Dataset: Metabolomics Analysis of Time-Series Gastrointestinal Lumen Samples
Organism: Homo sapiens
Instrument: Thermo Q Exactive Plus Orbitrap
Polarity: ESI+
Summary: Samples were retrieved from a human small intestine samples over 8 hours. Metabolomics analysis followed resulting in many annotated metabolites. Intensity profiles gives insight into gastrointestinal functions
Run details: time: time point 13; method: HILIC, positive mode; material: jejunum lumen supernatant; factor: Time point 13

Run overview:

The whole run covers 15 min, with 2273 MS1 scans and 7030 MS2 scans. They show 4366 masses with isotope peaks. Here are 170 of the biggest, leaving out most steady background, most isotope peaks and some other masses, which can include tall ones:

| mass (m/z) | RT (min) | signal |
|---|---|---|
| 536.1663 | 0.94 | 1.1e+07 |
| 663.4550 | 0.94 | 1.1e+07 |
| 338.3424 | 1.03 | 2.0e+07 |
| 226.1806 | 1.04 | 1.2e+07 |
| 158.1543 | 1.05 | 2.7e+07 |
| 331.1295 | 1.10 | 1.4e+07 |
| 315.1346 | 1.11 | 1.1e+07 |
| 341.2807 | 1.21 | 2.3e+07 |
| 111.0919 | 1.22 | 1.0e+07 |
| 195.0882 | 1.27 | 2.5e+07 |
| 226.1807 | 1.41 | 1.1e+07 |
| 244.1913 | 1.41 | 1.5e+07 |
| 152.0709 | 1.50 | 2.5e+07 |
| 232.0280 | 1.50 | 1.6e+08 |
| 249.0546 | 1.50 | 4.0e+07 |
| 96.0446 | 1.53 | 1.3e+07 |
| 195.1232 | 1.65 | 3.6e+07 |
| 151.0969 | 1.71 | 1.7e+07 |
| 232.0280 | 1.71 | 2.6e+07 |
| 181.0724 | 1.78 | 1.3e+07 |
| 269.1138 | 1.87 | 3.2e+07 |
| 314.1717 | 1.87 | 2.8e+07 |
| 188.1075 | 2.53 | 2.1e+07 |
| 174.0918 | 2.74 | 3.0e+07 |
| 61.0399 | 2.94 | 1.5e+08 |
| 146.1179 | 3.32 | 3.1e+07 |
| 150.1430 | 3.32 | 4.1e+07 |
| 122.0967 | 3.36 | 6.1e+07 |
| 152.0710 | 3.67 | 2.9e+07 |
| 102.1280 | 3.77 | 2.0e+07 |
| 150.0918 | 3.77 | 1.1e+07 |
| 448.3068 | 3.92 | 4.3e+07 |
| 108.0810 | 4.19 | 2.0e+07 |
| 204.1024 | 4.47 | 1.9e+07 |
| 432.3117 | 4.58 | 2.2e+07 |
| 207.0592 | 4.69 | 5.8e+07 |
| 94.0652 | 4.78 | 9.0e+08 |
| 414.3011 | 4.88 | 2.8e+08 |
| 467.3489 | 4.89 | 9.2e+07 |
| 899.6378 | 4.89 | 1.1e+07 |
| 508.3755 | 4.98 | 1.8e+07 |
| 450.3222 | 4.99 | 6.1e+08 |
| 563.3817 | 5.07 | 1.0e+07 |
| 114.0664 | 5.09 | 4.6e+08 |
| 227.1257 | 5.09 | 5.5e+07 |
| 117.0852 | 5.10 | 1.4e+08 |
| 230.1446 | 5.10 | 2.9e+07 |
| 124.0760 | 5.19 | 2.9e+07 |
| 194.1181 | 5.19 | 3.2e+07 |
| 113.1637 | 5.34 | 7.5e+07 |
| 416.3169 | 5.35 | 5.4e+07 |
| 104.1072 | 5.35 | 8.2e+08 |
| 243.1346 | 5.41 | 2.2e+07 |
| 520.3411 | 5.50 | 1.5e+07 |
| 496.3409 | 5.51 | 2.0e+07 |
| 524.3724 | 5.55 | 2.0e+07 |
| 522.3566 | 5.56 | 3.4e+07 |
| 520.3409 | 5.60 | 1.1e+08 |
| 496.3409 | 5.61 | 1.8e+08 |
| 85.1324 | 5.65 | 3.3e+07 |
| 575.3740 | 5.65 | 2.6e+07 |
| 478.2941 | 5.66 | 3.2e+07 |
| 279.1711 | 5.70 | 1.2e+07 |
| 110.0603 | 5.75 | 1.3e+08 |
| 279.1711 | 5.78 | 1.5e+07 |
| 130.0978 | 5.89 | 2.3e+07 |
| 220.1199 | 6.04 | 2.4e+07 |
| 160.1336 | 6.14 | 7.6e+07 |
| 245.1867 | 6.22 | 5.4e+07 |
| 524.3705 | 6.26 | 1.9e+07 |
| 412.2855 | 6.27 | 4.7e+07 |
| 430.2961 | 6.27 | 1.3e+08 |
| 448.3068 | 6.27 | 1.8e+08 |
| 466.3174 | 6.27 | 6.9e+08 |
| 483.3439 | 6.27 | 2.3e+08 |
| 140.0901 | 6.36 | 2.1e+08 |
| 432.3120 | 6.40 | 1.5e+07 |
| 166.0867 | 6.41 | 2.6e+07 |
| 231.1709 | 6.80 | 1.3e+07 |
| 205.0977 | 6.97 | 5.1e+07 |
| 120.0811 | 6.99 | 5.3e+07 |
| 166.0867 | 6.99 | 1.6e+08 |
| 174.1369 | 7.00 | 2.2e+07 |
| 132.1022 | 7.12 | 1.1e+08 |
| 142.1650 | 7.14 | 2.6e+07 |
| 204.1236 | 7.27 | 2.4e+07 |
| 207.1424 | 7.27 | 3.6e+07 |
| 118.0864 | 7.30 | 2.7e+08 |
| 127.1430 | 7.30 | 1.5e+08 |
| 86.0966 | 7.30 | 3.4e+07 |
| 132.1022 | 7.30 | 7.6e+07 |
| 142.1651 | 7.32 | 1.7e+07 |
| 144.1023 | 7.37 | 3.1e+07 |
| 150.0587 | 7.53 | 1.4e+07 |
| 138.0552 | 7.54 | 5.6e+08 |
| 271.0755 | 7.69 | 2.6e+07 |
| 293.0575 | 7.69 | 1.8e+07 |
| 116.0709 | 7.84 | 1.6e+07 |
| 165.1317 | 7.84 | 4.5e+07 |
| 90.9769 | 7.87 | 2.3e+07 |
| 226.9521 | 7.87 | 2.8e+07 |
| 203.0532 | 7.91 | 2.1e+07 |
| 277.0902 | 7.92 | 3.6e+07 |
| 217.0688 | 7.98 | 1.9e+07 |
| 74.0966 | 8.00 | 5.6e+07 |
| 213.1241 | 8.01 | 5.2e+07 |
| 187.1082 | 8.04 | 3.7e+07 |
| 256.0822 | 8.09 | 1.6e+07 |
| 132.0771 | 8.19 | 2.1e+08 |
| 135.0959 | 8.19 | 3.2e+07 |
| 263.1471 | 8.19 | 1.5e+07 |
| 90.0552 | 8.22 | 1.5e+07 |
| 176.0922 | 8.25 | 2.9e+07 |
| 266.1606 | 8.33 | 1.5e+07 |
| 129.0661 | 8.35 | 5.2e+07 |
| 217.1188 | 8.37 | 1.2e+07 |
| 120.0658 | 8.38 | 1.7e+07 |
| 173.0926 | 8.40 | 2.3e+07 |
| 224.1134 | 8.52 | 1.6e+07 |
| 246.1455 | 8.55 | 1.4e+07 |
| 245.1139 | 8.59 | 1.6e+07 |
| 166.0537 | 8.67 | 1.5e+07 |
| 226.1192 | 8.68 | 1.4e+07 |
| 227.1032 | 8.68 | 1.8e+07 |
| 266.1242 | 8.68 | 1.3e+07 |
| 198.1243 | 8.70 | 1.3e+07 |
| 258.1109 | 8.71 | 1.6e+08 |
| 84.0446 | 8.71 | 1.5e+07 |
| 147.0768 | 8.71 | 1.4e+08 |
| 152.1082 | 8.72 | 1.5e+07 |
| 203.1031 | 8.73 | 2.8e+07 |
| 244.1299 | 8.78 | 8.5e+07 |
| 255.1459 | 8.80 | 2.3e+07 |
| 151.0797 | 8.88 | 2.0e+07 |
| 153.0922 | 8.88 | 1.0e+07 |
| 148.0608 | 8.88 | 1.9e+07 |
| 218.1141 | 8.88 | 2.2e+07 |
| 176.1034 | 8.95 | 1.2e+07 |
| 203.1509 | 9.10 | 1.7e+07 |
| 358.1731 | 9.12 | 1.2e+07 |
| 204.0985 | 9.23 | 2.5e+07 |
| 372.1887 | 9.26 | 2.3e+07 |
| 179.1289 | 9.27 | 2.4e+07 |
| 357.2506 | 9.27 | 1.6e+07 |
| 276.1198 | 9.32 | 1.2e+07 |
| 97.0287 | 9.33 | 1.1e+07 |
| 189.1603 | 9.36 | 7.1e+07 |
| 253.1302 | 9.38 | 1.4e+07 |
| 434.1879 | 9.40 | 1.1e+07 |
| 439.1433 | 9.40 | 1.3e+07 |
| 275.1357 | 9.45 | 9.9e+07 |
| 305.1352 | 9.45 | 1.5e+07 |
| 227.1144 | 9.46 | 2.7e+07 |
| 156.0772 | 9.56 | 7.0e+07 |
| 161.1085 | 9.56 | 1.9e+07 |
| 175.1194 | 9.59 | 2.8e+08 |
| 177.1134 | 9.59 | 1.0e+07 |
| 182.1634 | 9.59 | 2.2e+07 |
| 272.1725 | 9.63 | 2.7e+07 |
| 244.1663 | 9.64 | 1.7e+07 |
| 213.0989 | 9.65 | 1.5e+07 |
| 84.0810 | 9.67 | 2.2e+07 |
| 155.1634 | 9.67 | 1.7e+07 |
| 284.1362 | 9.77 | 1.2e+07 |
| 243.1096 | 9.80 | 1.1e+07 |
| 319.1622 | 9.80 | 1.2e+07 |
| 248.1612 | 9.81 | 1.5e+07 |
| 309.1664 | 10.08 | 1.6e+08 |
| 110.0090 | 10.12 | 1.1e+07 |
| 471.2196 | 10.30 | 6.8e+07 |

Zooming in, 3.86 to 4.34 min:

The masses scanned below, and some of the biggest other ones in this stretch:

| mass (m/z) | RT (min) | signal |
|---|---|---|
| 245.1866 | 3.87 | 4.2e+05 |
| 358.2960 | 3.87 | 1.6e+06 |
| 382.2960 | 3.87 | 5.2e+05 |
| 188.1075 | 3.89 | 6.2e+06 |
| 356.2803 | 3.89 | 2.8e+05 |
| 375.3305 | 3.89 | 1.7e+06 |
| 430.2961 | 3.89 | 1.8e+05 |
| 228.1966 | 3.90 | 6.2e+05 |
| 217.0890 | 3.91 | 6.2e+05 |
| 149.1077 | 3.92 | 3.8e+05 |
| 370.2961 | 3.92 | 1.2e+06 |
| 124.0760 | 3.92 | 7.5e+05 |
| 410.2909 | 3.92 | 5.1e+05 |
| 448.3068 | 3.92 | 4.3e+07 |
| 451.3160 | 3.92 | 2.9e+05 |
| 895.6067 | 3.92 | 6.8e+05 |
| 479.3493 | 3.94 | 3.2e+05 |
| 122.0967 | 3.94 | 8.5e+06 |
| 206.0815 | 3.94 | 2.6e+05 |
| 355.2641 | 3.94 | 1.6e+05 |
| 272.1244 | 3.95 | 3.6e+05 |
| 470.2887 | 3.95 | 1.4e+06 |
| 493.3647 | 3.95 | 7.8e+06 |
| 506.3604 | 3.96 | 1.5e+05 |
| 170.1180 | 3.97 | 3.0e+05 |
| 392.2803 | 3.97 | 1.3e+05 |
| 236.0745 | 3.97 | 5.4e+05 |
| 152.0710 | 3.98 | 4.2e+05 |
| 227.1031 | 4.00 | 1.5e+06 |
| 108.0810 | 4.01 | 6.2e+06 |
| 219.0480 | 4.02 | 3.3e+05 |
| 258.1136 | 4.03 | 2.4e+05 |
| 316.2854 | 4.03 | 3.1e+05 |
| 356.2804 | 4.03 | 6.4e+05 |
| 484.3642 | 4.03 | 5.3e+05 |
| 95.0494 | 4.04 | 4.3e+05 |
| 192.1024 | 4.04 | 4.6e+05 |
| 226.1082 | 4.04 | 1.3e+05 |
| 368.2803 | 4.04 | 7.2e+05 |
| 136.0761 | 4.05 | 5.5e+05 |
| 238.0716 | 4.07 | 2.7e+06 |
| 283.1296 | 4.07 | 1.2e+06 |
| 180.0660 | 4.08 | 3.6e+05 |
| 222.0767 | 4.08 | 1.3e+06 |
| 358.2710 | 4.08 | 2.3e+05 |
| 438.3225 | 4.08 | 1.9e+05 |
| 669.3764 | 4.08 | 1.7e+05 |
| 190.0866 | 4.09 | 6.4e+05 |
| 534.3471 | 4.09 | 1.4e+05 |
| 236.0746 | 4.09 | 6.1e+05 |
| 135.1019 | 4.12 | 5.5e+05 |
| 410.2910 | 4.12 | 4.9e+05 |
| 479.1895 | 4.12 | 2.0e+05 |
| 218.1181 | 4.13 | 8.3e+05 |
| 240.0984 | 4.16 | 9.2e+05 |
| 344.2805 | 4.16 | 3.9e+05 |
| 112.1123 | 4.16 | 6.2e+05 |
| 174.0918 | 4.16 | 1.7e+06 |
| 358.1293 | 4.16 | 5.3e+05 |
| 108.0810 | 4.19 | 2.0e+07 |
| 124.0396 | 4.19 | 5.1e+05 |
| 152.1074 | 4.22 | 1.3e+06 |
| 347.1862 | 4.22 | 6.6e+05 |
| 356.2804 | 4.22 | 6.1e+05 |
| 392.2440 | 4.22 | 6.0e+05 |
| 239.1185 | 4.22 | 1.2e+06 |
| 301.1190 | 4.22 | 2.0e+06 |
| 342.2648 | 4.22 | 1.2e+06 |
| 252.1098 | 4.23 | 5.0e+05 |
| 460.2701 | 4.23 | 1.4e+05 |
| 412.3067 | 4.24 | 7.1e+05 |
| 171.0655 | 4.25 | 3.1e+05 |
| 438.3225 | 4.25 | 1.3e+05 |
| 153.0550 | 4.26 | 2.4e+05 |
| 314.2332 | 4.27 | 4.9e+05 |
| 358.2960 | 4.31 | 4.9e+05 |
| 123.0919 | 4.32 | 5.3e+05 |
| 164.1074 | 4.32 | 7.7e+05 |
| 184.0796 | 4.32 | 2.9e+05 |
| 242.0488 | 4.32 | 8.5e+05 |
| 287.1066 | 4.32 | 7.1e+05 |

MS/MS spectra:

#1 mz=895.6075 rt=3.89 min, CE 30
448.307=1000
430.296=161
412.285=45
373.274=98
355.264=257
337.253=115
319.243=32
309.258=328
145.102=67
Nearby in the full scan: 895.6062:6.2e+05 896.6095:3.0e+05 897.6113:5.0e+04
Tentative composition C52H83N2O10+. Likely class: Steroids and steroid derivatives.
Assigned peaks: 145.102: C11H13+ | 309.258: C23H33+ | 337.253: C24H33O+ | 355.264: C24H35O2+ | 373.274: C24H37O3+ | 412.285: C26H38NO3+ | 430.296: C26H40NO4+ | 448.307: C26H42NO5+

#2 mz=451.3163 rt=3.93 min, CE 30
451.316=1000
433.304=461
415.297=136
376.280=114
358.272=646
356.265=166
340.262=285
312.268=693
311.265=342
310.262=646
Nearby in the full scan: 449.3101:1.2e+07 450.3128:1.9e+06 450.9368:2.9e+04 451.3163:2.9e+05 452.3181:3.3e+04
Tentative composition C25H43N2O5+. This ion alone may not settle the call.

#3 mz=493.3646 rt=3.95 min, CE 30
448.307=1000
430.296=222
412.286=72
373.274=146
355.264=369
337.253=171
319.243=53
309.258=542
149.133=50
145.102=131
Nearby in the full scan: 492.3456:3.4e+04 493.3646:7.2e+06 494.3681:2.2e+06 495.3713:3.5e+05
Ion C28H49N2O5+, likely [M+NH4]+ of C28H45NO5; structure open.
Assigned peaks: 145.102: C11H13+ | 149.133: C11H17+ | 373.274: C24H37O3+ | 412.286: C26H38NO3+ | 430.296: C26H40NO4+ | 448.307: C26H42NO5+

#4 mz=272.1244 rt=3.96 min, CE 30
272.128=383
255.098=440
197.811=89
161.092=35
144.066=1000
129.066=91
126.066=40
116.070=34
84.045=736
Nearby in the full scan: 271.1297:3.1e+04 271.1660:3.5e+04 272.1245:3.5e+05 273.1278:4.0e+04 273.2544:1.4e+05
[M+H]+ of C11H17N3O5; a weak lead is COC(=O)C(CCC(N)=O)NC(=O)C1CCC(=O)N1 or something close to it. Likely class: Carboxylic acids and derivatives.
Assigned peaks: 84.045: C4H6NO+ | 126.066: C5H8N3O+ | 129.066: C5H9N2O2+ | 144.066: C6H10NO3+ | 255.098: C11H15N2O5+ | 272.128: precursor

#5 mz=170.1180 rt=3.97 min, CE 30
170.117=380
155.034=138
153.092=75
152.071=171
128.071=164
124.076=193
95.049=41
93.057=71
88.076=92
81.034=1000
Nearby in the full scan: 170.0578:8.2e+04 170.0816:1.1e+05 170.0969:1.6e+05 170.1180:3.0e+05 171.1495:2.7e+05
Ion C9H16NO2+, likely [M+H]+ of C9H15NO2; structure open. The spectrum may be mixed.
Assigned peaks: 81.034: C5H5O+ | 88.076: C4H10NO+ | 95.049: C6H7O+ | 124.076: C7H10NO+ | 128.071: C6H10NO2+ | 153.092: C9H13O2+ | 170.117: precursor

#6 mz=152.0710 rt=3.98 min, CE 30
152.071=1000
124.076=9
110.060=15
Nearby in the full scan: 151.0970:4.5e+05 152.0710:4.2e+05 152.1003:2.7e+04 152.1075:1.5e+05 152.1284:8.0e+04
Composition C8H10NO2+; not identified further. This scan alone may not settle the call.
Possible structures for C8H9NO2 [M+H]+ (probability): 0.21 2,5,7,8-tetrahydropyrano[3,2-b]pyridin-6-one, O=C1CCC2=C(C=CCO2)N1 | 0.07 3,4,6,7-tetrahydro-1H-cyclopenta[b]pyridine-2,5-dione, O=C1CCC2=C(CCC2=O)N1 | 0.05 4,7-dihydro-2H-isoindole-1,3-diol, Oc1[nH]c(O)c2c1CC=CC2 | 0.67 not listed
Assigned peaks: 110.060: C6H8NO+ | 124.076: C7H10NO+ | 152.071: precursor

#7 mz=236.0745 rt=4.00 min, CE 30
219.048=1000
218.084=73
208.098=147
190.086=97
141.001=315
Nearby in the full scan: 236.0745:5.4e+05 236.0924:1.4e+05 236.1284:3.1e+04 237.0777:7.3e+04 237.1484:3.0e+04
Composition C12H14NO2S+; not identified further.
Assigned peaks: 141.001: C6H5O2S+ | 190.086: C11H12NO2+ | 219.048: C12H11O2S+

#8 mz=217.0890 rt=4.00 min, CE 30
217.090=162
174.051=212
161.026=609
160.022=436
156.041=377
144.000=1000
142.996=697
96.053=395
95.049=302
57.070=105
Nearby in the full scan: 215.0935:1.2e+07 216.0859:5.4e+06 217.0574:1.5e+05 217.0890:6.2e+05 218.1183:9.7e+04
Likely magnesium adduct ion: MgC4H16N3O4Na+.

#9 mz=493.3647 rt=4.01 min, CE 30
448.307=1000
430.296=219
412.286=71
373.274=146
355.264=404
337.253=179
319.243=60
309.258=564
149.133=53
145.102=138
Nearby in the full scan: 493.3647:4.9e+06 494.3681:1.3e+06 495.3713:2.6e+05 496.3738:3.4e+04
Ion C28H49N2O5+, likely [M+NH4]+ of C28H45NO5; structure open.
Assigned peaks: 145.102: C11H13+ | 149.133: C11H17+ | 373.274: C24H37O3+ | 412.286: C26H38NO3+ | 430.296: C26H40NO4+ | 448.307: C26H42NO5+

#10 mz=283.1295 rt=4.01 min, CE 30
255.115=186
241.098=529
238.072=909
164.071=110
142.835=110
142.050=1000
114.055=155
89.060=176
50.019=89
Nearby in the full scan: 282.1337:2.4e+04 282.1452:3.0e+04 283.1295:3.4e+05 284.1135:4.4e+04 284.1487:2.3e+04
Tentative composition C13H19N2O5+.
Assigned peaks: 89.060: C4H9O2+ | 114.055: C5H8NO2+ | 142.050: C6H8NO3+ | 164.071: C9H10NO2+ | 238.072: C11H12NO5+

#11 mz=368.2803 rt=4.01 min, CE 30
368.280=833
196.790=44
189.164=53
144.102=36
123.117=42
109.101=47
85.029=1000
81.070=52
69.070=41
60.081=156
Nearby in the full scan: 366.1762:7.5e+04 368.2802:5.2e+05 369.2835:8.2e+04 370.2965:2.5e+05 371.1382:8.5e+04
Fragments are those of a acylcarnitine. Mass fits CAR 14:2, C21H37NO4, as [M+H]+.
Assigned peaks: 60.081: C3H10N+ | 69.070: C5H9+ | 81.070: C6H9+ | 85.029: C4H5O2+ | 109.101: C8H13+ | 123.117: C9H15+ | 189.164: C14H21+ | 368.280: precursor

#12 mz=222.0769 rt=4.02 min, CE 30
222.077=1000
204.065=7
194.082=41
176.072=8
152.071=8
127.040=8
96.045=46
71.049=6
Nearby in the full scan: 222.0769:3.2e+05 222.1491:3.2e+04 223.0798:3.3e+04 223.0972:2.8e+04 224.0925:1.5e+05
Tentative composition C11H12NO4+.
Assigned peaks: 71.049: C4H7O+ | 96.045: C5H6NO+ | 127.040: C6H7O3+ | 152.071: C8H10NO2+ | 176.072: C10H10NO2+ | 194.082: C10H12NO3+ | 204.065: C11H10NO3+ | 222.077: precursor

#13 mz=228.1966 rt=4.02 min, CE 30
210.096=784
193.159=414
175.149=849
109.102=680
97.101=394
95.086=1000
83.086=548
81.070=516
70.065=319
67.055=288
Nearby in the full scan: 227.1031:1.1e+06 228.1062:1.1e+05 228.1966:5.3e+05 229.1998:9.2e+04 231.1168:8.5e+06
[M+H]+ of C13H25NO2; a weak lead is 13-aminotridec-8-enoic acid, NCCCCC=CCCCCCCC(=O)O or something close to it. Likely class: Fatty Acyls.
Assigned peaks: 67.055: C5H7+ | 70.065: C4H8N+ | 81.070: C6H9+ | 83.086: C6H11+ | 95.086: C7H11+ | 97.101: C7H13+ | 109.102: C8H13+ | 175.149: C13H19+ | 193.159: C13H21O+

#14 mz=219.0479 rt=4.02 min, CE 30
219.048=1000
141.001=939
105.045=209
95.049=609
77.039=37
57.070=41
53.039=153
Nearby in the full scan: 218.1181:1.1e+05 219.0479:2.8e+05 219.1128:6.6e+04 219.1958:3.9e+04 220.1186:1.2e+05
Ion C12H11O2S+, likely [M+H]+ of C12H10O2S; structure open. Likely class: Benzene and substituted derivatives.
Possible structures for C12H10O2S [M+H]+ (probability): 0.45 Diphenylsulfone, O=S(=O)(c1ccccc1)c1ccccc1 | 0.55 not listed
Assigned peaks: 53.039: C4H5+ | 95.049: C6H7O+ | 141.001: C6H5O2S+ | 219.048: precursor

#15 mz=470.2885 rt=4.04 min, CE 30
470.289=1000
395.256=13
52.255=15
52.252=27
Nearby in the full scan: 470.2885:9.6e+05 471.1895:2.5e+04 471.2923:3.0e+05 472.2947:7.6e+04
Tentative composition C26H41NNaO5+. This scan alone may not settle the call.

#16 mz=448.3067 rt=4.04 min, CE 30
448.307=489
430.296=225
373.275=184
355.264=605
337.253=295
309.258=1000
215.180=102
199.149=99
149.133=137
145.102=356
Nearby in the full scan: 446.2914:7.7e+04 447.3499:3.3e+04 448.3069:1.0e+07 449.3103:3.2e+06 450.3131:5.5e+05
Comes out with scan 15, and the two masses fit one molecule, C26H41NO5, as [M+Na]+ there and [M+H]+ here. That would make the ion C26H42NO5+.
Assigned peaks: 145.102: C11H13+ | 149.133: C11H17+ | 199.149: C15H19+ | 215.180: C16H23+ | 309.258: C23H33+ | 337.253: C24H33O+ | 355.264: C24H35O2+ | 373.275: C24H37O3+ | 430.296: C26H40NO4+ | 448.307: precursor

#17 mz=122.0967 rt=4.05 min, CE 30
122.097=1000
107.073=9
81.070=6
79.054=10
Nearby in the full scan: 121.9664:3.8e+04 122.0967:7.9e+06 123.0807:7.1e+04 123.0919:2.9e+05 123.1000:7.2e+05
Composition C8H12N+; not identified further.
Assigned peaks: 79.054: C6H7+ | 81.070: C6H9+ | 107.073: C7H9N+• | 122.097: precursor

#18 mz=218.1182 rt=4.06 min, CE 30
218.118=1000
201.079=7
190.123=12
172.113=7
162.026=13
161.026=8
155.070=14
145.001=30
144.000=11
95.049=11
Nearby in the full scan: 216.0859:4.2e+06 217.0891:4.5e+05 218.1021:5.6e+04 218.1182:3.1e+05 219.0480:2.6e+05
Tentative composition C13H16NO2+.

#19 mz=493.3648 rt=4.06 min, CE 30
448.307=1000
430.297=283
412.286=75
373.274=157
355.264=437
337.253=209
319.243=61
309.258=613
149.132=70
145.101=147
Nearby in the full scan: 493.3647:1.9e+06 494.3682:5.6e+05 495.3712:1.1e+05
Ion C28H49N2O5+, likely [M+NH4]+ of C28H45NO5; structure open.
Assigned peaks: 145.101: C11H13+ | 149.132: C11H17+ | 373.274: C24H37O3+ | 412.286: C26H38NO3+ | 430.297: C26H40NO4+ | 448.307: C26H42NO5+

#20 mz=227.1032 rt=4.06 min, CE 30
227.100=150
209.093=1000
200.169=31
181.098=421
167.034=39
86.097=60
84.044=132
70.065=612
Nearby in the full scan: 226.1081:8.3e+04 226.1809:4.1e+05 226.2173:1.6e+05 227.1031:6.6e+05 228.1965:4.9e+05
Ion C10H15N2O4+, likely [M+H]+ of C10H14N2O4; structure open. Likely class: Carboxylic acids and derivatives.
Possible structures for C10H14N2O4 [M+H]+ (probability): 0.57 Cyclo(Pro-Glu), O=C(O)CCC1NC(=O)C2CCCN2C1=O | 0.04 PyroGlu-Pro, O=C1CCC(C(=O)N2CCCC2C(=O)O)N1 | 0.03 O=C(O)C1CCC(=O)N1C(=O)C1CCCN1 | 0.36 not listed
Assigned peaks: 70.065: C4H8N+ | 84.044: C4H6NO+ | 86.097: C5H12N+ | 181.098: C9H13N2O2+ | 209.093: C10H13N2O3+

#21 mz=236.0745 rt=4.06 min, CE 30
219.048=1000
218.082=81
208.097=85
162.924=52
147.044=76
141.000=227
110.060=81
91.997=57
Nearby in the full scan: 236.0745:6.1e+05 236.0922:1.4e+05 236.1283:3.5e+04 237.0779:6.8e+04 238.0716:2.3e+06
Tentative composition C12H14NO2S+.
Assigned peaks: 110.060: C6H8NO+ | 141.000: C6H5O2S+ | 147.044: C9H7O2+ | 219.048: C12H11O2S+

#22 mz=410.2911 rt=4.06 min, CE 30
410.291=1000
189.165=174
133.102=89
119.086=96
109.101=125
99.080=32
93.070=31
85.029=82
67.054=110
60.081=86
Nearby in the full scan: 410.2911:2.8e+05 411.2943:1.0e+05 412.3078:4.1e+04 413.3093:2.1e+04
Fragments are those of a acylcarnitine. Mass fits CAR 16:3;O, C23H39NO5, as [M+H]+.
Assigned peaks: 60.081: C3H10N+ | 67.054: C5H7+ | 85.029: C4H5O2+ | 93.070: C7H9+ | 99.080: C6H11O+ | 109.101: C8H13+ | 119.086: C9H11+ | 133.102: C10H13+ | 189.165: C14H21+ | 410.291: precursor

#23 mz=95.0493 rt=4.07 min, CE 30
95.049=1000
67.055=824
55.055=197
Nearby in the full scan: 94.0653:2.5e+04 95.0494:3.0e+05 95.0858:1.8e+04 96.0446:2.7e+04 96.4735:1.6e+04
Composition C6H7O+; not identified further. This scan alone may not settle the call.
Assigned peaks: 67.055: C5H7+ | 95.049: precursor

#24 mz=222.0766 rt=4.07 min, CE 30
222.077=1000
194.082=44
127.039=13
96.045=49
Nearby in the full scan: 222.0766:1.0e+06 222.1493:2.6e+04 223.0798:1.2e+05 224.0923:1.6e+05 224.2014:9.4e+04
Tentative composition C11H12NO4+.
Assigned peaks: 96.045: C5H6NO+ | 127.039: C6H7O3+ | 194.082: C10H12NO3+ | 222.077: precursor

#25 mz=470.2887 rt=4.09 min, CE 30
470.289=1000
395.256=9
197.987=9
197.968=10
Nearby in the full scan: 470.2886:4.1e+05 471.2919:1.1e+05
Composition C26H41NNaO5+; not identified further. This scan alone may not settle the call.

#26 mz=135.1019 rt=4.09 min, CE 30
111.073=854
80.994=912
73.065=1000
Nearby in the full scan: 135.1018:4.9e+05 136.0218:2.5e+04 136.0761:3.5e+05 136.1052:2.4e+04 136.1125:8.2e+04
Ion C6H15O3+, likely [M+H]+ of C6H14O3; structure open.

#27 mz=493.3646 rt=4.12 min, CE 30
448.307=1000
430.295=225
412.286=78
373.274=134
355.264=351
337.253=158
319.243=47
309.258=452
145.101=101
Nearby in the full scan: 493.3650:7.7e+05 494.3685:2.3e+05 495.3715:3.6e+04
Ion C28H49N2O5+, likely [M+NH4]+ of C28H45NO5; structure open.
Assigned peaks: 145.101: C11H13+ | 373.274: C24H37O3+ | 412.286: C26H38NO3+ | 430.295: C26H40NO4+ | 448.307: C26H42NO5+

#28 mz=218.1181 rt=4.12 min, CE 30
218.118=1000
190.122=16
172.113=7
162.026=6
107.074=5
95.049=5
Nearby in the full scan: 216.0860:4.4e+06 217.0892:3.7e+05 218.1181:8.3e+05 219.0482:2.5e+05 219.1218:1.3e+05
Ion C13H16NO2+, likely [M+H]+ of C13H15NO2; structure open.
Possible structures for C13H15NO2 [M+H]+ (probability): 0.13 Glutethimide, CCC1(c2ccccc2)CCC(=O)NC1=O | 0.87 not listed
Assigned peaks: 95.049: C6H7O+ | 107.074: C7H9N+• | 172.113: C12H14N+ | 190.122: C12H16NO+ | 218.118: precursor

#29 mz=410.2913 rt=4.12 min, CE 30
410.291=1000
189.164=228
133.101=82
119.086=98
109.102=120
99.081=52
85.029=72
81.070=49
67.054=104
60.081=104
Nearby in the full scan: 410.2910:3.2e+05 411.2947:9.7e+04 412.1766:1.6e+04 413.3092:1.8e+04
Ion C23H40NO5+, likely [M+H]+ of C23H39NO5; structure open.
Assigned peaks: 60.081: C3H10N+ | 67.054: C5H7+ | 81.070: C6H9+ | 85.029: C4H5O2+ | 99.081: C6H11O+ | 109.102: C8H13+ | 119.086: C9H11+ | 133.101: C10H13+ | 189.164: C14H21+ | 410.291: precursor

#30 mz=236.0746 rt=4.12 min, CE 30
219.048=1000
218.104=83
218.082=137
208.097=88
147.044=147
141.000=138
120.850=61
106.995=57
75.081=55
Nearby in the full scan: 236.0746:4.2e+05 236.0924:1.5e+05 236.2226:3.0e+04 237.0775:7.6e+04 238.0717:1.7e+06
[M+NH4]+ of C12H10O2S, probably Diphenylsulfone, O=S(=O)(c1ccccc1)c1ccccc1.
Possible structures for C12H10O2S [M+NH4]+ (probability): 0.85 Diphenylsulfone, O=S(=O)(c1ccccc1)c1ccccc1 | 0.15 not listed
Assigned peaks: 141.000: C6H5O2S+ (piece *S(=O)(=O)c1ccccc1) | 147.044: C9H7O2+ | 219.048: C12H11O2S+

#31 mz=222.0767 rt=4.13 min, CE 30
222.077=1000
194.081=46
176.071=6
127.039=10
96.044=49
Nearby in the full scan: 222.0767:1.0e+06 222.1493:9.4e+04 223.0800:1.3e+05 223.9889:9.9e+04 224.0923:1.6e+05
Tentative composition C11H12NO4+.
Assigned peaks: 96.044: C5H6NO+ | 127.039: C6H7O3+ | 176.071: C10H10NO2+ | 194.081: C10H12NO3+ | 222.077: precursor

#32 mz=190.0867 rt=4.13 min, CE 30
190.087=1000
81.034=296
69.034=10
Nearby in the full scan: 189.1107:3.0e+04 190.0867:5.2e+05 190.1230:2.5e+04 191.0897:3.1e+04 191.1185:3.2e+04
Tentative composition C11H12NO2+. Possibly formed in the source.
Assigned peaks: 81.034: C5H5O+ | 190.087: precursor

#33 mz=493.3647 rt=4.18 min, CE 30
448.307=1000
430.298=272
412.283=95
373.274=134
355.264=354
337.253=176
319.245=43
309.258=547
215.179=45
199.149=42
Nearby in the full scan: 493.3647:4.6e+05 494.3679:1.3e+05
Ion C28H49N2O5+, likely [M+NH4]+ of C28H45NO5; structure open.

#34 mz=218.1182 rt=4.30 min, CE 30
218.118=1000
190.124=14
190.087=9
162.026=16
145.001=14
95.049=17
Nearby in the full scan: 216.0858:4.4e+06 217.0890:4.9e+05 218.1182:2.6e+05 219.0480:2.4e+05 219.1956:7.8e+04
Composition C13H16NO2+; not identified further.
Assigned peaks: 95.049: C6H7O+ | 190.087: C11H12NO2+ | 190.124: C12H16NO+ | 218.118: precursor

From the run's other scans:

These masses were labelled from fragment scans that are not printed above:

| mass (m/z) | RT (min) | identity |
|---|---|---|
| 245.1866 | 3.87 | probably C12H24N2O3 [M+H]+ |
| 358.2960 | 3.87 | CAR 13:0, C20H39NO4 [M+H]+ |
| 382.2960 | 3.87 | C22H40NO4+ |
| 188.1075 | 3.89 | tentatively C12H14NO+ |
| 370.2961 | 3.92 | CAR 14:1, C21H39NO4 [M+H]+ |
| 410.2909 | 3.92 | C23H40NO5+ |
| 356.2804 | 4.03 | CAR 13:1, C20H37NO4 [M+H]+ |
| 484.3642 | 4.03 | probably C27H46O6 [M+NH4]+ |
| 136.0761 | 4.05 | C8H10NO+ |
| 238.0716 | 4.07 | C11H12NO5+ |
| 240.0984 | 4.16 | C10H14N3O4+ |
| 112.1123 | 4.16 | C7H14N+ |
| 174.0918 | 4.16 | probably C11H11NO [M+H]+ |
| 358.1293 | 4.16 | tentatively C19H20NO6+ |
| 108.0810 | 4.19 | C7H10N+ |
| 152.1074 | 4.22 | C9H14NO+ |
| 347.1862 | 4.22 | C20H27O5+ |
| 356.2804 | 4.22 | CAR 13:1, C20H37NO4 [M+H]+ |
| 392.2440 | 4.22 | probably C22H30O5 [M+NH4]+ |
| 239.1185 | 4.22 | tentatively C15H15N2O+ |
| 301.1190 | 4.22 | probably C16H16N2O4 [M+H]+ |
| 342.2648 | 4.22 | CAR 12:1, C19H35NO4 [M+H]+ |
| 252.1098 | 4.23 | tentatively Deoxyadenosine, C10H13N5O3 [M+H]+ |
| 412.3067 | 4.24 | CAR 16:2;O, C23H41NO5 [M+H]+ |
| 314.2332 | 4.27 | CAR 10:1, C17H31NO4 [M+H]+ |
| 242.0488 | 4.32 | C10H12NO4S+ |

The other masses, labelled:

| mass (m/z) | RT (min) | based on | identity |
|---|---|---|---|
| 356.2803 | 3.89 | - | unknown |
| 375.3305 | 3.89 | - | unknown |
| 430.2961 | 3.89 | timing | probably an in-source fragment of the molecule that gives 493.3647 (C28H45NO5) |
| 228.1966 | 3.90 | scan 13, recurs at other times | tentatively 13-aminotridec-8-enoic acid or an isomer, C13H25NO2 [M+H]+ (perhaps background, or a peak's tail) |
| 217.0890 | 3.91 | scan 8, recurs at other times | probably a magnesium adduct ion (perhaps background, or a peak's tail) |
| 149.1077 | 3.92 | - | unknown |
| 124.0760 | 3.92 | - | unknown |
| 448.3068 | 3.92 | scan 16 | C26H42NO5+, which with 470.2887, 895.6067 and 355.2641 fits [M+H]+ of C26H41NO5 |
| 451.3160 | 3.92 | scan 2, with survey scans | probably an isotope peak of 448.3068, and not the ion that its scan alone suggests |
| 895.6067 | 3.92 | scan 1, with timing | probably [2M+H]+ of the molecule that gives 448.3068 (C26H41NO5) |
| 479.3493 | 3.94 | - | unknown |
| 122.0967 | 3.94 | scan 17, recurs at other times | C8H12N+ (perhaps background, or a peak's tail) |
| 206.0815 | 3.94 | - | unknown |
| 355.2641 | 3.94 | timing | probably an in-source fragment of the molecule that gives 448.3068 (C26H41NO5) |
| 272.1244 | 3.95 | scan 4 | tentatively COC(=O)C(CCC(N)=O)NC(=O)C1CCC(=O)N1 or an isomer, C11H17N3O5 [M+H]+ |
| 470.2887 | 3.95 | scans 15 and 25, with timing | probably [M+Na]+ of the molecule that gives 448.3068 (C26H41NO5) |
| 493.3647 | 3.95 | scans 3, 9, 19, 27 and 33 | probably C28H45NO5 [M+NH4]+ |
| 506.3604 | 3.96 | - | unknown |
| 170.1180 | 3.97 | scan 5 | probably C9H15NO2 [M+H]+ (the spectrum may be mixed) |
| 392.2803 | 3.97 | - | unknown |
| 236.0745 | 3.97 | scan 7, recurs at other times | C12H14NO2S+ (perhaps background, or a peak's tail) |
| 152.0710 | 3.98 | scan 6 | probably C8H10NO2+ |
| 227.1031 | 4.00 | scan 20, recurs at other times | probably C10H14N2O4 [M+H]+ (perhaps background, or a peak's tail) |
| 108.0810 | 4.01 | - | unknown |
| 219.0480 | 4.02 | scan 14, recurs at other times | probably C12H10O2S [M+H]+ (perhaps background, or a peak's tail) |
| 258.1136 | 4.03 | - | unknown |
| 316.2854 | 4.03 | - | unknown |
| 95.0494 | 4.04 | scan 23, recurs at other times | probably C6H7O+ (perhaps background, or a peak's tail) |
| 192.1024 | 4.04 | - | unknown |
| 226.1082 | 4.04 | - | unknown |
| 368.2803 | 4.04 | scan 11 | CAR 14:2, C21H37NO4 [M+H]+ |
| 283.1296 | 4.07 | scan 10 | tentatively C13H19N2O5+ |
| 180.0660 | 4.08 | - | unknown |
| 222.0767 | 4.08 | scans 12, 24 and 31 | tentatively C11H12NO4+ |
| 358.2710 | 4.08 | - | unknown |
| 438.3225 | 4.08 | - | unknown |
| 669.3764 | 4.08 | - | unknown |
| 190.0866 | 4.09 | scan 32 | tentatively C11H12NO2+ |
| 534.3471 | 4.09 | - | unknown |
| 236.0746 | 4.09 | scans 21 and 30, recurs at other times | likely Diphenylsulfone, C12H10O2S [M+NH4]+, usually a lab contaminant (perhaps background, or a peak's tail) |
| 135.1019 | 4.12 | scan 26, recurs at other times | probably C6H14O3 [M+H]+ (perhaps background, or a peak's tail) |
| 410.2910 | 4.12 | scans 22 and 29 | CAR 16:3;O, C23H39NO5 [M+H]+ |
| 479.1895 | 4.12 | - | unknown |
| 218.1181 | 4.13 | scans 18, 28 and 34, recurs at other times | probably C13H15NO2 [M+H]+ (perhaps background, or a peak's tail) |
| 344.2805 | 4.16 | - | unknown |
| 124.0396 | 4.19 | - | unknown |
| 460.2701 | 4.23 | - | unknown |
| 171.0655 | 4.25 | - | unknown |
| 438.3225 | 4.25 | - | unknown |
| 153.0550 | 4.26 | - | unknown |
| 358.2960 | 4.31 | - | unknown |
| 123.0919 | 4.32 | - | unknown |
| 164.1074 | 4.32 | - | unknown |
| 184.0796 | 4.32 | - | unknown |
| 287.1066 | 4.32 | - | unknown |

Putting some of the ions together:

- At 3.92 min, 4 masses probably come from one molecule, C26H41NO5: 448.3068 [M+H]+, 470.2887 [M+Na]+, 895.6067 [2M+H]+ and 355.2641 fragment.
- At 3.95 min, 2 masses probably come from one molecule, C28H45NO5: 493.3647 [M+NH4]+ and 430.2961 fragment.